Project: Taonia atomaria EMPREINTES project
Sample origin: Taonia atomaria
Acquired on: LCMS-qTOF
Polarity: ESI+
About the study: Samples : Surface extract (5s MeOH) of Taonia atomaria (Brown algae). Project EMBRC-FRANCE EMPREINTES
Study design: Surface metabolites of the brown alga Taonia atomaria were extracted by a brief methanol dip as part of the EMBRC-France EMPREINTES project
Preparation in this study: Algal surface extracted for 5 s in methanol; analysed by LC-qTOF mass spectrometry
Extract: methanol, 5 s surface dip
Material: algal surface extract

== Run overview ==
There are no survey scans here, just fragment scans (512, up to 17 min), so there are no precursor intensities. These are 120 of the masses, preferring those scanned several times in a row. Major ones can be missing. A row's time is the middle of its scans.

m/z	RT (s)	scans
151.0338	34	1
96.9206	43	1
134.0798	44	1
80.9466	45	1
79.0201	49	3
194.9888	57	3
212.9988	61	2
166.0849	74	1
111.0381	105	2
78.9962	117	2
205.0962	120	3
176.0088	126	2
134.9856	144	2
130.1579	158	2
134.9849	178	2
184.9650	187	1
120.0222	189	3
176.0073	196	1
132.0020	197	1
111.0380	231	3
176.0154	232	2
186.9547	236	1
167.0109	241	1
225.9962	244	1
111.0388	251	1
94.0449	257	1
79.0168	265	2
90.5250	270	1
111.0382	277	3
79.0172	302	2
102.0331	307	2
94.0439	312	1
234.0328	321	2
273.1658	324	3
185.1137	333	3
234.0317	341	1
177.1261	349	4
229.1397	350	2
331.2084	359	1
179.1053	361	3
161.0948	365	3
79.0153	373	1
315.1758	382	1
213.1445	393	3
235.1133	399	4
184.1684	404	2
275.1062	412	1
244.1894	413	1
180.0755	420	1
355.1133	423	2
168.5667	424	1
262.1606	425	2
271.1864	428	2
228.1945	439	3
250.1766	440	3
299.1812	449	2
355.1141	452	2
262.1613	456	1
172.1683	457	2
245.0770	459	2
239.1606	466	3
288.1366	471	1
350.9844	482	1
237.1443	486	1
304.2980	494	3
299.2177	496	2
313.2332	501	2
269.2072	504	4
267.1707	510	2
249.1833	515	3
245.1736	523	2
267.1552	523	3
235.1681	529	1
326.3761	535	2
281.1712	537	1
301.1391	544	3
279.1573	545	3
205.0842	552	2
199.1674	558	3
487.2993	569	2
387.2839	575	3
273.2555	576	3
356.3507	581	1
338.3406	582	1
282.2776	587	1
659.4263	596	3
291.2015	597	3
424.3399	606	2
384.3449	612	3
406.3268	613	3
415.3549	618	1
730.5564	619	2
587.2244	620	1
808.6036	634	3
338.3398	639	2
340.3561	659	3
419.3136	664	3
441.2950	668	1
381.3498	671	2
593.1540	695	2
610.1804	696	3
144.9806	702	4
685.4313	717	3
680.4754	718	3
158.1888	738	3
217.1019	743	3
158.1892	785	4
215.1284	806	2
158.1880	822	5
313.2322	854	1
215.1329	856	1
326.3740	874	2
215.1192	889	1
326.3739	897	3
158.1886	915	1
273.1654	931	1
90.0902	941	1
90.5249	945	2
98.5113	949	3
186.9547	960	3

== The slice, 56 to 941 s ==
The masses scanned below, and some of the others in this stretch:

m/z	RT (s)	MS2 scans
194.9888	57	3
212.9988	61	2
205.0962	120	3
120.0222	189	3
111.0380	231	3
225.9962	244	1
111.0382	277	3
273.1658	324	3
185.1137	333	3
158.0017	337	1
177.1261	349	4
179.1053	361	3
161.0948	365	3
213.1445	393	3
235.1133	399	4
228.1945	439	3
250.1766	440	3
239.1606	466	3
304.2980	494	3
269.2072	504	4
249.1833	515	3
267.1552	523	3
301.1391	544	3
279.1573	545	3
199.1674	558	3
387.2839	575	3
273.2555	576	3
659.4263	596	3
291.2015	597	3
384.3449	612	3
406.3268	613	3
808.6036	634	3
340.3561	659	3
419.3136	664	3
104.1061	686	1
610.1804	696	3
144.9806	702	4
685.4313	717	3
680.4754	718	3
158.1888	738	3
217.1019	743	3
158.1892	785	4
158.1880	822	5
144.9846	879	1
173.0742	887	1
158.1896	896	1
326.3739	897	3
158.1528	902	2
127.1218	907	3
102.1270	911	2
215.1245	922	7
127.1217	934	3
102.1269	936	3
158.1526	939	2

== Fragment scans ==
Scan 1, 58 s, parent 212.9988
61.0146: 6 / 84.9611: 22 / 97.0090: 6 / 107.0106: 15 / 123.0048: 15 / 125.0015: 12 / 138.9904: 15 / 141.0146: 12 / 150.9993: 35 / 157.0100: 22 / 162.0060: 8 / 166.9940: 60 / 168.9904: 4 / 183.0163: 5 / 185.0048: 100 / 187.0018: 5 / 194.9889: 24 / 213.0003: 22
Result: Mass differences fit H2O to 194.9889, CO to 185.0048, CH2O2 to 166.9940. Ranked ion formulas (unconfirmed): C6H6NaO7+, score 0.23.

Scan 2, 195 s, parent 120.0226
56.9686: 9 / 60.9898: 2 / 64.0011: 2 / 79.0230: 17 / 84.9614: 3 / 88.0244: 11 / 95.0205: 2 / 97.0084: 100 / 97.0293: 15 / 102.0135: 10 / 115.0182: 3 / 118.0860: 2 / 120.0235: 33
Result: Mass differences fit H2O to 102.0135.

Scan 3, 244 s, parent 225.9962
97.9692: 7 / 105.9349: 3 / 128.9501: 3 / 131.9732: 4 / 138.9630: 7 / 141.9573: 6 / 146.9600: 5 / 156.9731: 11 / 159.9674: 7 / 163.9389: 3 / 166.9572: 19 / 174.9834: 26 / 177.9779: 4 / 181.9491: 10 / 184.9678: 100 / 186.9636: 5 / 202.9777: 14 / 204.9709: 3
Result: Reads as inorganic or metal-containing ion. Confidence 0.80.

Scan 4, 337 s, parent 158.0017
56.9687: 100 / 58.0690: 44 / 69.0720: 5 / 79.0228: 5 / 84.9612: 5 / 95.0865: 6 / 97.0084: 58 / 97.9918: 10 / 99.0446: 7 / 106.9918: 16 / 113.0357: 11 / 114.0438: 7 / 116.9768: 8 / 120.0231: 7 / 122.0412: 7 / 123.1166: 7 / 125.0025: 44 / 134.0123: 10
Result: Probably not a sample metabolite as such: calcium adduct ion, CaC6H4N3+. Confidence 0.68.

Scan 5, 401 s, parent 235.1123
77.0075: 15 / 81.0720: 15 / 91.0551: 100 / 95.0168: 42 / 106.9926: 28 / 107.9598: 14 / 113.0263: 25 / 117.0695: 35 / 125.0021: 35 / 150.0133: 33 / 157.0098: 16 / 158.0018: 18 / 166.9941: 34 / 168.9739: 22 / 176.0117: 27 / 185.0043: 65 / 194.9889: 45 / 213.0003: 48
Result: By mass alone: 117.0695 C9H9+, 91.0551 C7H7+.

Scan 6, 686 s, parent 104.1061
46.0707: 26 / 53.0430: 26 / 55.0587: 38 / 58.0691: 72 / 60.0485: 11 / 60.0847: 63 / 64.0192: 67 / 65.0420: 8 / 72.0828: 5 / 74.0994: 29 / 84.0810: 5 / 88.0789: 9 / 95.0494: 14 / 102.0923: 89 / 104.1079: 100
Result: Best ion formula, uncertain: C5H14NO+. Much of the strong signal is not assigned to this ion.

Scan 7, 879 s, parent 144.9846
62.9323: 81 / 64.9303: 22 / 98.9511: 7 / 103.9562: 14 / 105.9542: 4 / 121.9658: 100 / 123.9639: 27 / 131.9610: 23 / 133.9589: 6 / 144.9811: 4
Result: Reads as inorganic or metal-containing ion. Confidence 0.80.

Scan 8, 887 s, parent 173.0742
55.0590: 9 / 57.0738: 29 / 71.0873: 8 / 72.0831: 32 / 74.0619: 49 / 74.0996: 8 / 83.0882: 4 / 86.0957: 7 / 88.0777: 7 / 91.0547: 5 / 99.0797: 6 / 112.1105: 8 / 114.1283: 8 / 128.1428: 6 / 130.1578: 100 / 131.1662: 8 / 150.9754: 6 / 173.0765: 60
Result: By mass alone: 86.0957 C5H12N+.

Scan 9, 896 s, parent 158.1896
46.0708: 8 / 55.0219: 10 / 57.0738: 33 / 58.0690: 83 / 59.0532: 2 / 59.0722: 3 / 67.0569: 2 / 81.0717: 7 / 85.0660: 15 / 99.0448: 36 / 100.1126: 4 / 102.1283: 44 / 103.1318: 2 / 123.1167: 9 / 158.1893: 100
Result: Ion formula C10H24N+; adduct and structure open. Much of the strong signal is not assigned to this ion.

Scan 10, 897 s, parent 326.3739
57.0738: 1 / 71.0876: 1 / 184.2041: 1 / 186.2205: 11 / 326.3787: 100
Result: [M]+ of C22H48N; probably Didecyl-dimethylammonium, CCCCCCCCCC[N+](C)(C)CCCCCCCCCC or a near isomer. Confidence 0.87. Class: Organonitrogen compounds.
Assigned peaks:
- 186.2205 C12H28N+ (loss of C10H20)
- 326.3787 C22H48N+ precursor

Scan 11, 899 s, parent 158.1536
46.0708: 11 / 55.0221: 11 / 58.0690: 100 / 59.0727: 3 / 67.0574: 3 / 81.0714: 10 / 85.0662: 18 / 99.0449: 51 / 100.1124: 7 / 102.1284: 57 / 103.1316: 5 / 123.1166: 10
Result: Best ion formula, uncertain: C9H20NO+.

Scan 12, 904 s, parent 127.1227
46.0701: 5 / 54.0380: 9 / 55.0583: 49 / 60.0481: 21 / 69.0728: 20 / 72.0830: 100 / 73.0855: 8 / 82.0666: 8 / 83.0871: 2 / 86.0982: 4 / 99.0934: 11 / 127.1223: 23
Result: Best ion formula, uncertain: C7H15N2+. This scan alone may not settle the call. Much of the strong signal is not assigned to this ion.

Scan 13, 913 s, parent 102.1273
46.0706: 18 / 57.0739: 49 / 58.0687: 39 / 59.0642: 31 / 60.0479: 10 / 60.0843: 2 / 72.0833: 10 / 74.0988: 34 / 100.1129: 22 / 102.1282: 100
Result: Ion formula C6H16N+; adduct and structure open. This scan alone may not settle the call. Much of the strong signal is not assigned to this ion.

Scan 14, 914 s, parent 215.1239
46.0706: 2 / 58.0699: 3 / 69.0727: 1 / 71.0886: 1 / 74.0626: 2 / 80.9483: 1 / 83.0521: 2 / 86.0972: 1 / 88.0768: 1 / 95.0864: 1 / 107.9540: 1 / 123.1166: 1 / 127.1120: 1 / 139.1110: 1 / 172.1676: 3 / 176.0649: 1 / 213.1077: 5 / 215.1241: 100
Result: By mass alone: 95.0864 C7H11+, 88.0768 C4H10NO+, 86.0972 C5H12N+.

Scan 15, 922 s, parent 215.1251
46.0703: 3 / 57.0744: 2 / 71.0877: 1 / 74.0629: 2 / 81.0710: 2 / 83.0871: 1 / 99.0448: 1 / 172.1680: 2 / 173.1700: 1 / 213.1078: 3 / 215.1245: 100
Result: No confident match or formula.

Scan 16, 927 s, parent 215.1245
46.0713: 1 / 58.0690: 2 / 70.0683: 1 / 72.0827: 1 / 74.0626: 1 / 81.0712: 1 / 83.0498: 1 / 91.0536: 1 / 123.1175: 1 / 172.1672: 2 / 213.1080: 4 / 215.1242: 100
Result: By mass alone: 81.0712 C6H9+.

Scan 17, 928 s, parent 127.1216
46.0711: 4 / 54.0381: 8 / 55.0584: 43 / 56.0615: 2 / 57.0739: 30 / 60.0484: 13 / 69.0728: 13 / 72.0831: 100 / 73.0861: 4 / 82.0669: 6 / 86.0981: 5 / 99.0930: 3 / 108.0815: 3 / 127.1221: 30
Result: Best ion formula, uncertain: C7H15N2+. This scan alone may not settle the call. Much of the strong signal is not assigned to this ion.

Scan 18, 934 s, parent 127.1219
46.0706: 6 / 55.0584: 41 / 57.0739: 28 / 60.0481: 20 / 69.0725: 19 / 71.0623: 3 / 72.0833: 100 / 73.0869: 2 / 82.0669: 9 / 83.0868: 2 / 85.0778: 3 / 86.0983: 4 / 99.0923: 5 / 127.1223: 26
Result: Best ion formula, uncertain: C7H15N2+. This scan alone may not settle the call. Much of the strong signal is not assigned to this ion.

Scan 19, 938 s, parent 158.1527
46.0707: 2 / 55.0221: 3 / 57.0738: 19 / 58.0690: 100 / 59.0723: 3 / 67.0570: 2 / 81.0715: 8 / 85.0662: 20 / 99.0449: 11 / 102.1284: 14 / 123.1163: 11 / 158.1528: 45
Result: Best ion formula, uncertain: C9H20NO+. Much of the strong signal is not assigned to this ion.

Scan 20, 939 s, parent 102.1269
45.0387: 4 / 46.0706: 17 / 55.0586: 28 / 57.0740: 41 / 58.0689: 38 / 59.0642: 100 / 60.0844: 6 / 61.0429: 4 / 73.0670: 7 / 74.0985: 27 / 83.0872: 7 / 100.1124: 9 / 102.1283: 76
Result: Ion formula C6H16N+; adduct and structure open. This scan alone may not settle the call. Much of the strong signal is not assigned to this ion.

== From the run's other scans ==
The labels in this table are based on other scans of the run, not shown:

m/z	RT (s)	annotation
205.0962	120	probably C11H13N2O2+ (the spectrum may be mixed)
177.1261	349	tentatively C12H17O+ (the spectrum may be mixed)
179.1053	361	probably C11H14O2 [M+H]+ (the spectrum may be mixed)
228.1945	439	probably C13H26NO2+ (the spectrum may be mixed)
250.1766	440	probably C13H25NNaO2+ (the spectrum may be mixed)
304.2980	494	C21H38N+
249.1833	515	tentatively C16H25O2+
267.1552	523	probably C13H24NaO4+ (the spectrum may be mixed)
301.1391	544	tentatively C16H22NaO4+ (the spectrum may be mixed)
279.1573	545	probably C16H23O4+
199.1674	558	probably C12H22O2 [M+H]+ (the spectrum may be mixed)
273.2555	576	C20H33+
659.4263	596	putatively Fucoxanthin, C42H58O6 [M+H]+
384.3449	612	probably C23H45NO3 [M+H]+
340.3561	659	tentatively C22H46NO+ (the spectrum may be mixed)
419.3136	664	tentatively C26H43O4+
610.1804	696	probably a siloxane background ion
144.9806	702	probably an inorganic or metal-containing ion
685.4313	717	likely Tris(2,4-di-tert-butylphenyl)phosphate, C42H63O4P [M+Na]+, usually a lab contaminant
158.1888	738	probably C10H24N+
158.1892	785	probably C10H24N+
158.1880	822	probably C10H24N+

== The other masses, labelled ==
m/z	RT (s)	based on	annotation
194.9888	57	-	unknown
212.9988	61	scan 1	unknown
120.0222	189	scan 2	unknown
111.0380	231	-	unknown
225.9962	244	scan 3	probably an inorganic or metal-containing ion
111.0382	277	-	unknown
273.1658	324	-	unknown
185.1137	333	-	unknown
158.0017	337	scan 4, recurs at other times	probably a calcium adduct ion (perhaps background, or a peak's tail)
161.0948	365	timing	probably [M+H-H2O]+ of the molecule that gives 179.1053 (C11H14O2)
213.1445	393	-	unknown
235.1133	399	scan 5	unknown
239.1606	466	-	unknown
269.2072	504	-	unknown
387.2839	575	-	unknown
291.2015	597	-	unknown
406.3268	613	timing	probably [M+Na]+ of the molecule that gives 384.3449 (C23H45NO3)
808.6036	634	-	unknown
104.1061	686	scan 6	tentatively C5H14NO+ (the spectrum may be mixed)
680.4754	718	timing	probably [M+NH4]+ of the molecule that gives 685.4313 (likely Tris(2,4-di-tert-butylphenyl)phosphate), usually a lab contaminant
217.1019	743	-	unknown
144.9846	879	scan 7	probably an inorganic or metal-containing ion
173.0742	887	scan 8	unknown
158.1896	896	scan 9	probably C10H24N+ (the spectrum may be mixed)
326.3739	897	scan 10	likely Didecyl-dimethylammonium or an isomer, C22H48N [M]+, usually a lab contaminant
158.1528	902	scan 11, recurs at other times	tentatively C9H20NO+ (perhaps background, or a peak's tail)
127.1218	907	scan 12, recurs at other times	tentatively C7H15N2+ (the spectrum may be mixed) (perhaps background, or a peak's tail)
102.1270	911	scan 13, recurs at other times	probably C6H16N+ (the spectrum may be mixed) (perhaps background, or a peak's tail)
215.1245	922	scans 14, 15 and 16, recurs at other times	unknown (perhaps background, or a peak's tail)
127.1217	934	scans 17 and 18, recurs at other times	tentatively C7H15N2+ (the spectrum may be mixed) (perhaps background, or a peak's tail)
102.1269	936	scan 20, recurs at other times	probably C6H16N+ (the spectrum may be mixed) (perhaps background, or a peak's tail)
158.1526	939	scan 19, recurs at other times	tentatively C9H20NO+ (the spectrum may be mixed) (perhaps background, or a peak's tail)

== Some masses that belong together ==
- At 361 s, 2 masses probably come from one molecule, C11H14O2: 179.1053 [M+H]+ and 161.0948 [M+H-H2O]+.
- At 612 s, 2 masses probably come from one molecule, C23H45NO3: 384.3449 [M+H]+ and 406.3268 [M+Na]+.
- At 717 s, 2 masses probably come from one molecule, likely Tris(2,4-di-tert-butylphenyl)phosphate (C42H63O4P), usually a lab contaminant: 685.4313 [M+Na]+ and 680.4754 [M+NH4]+.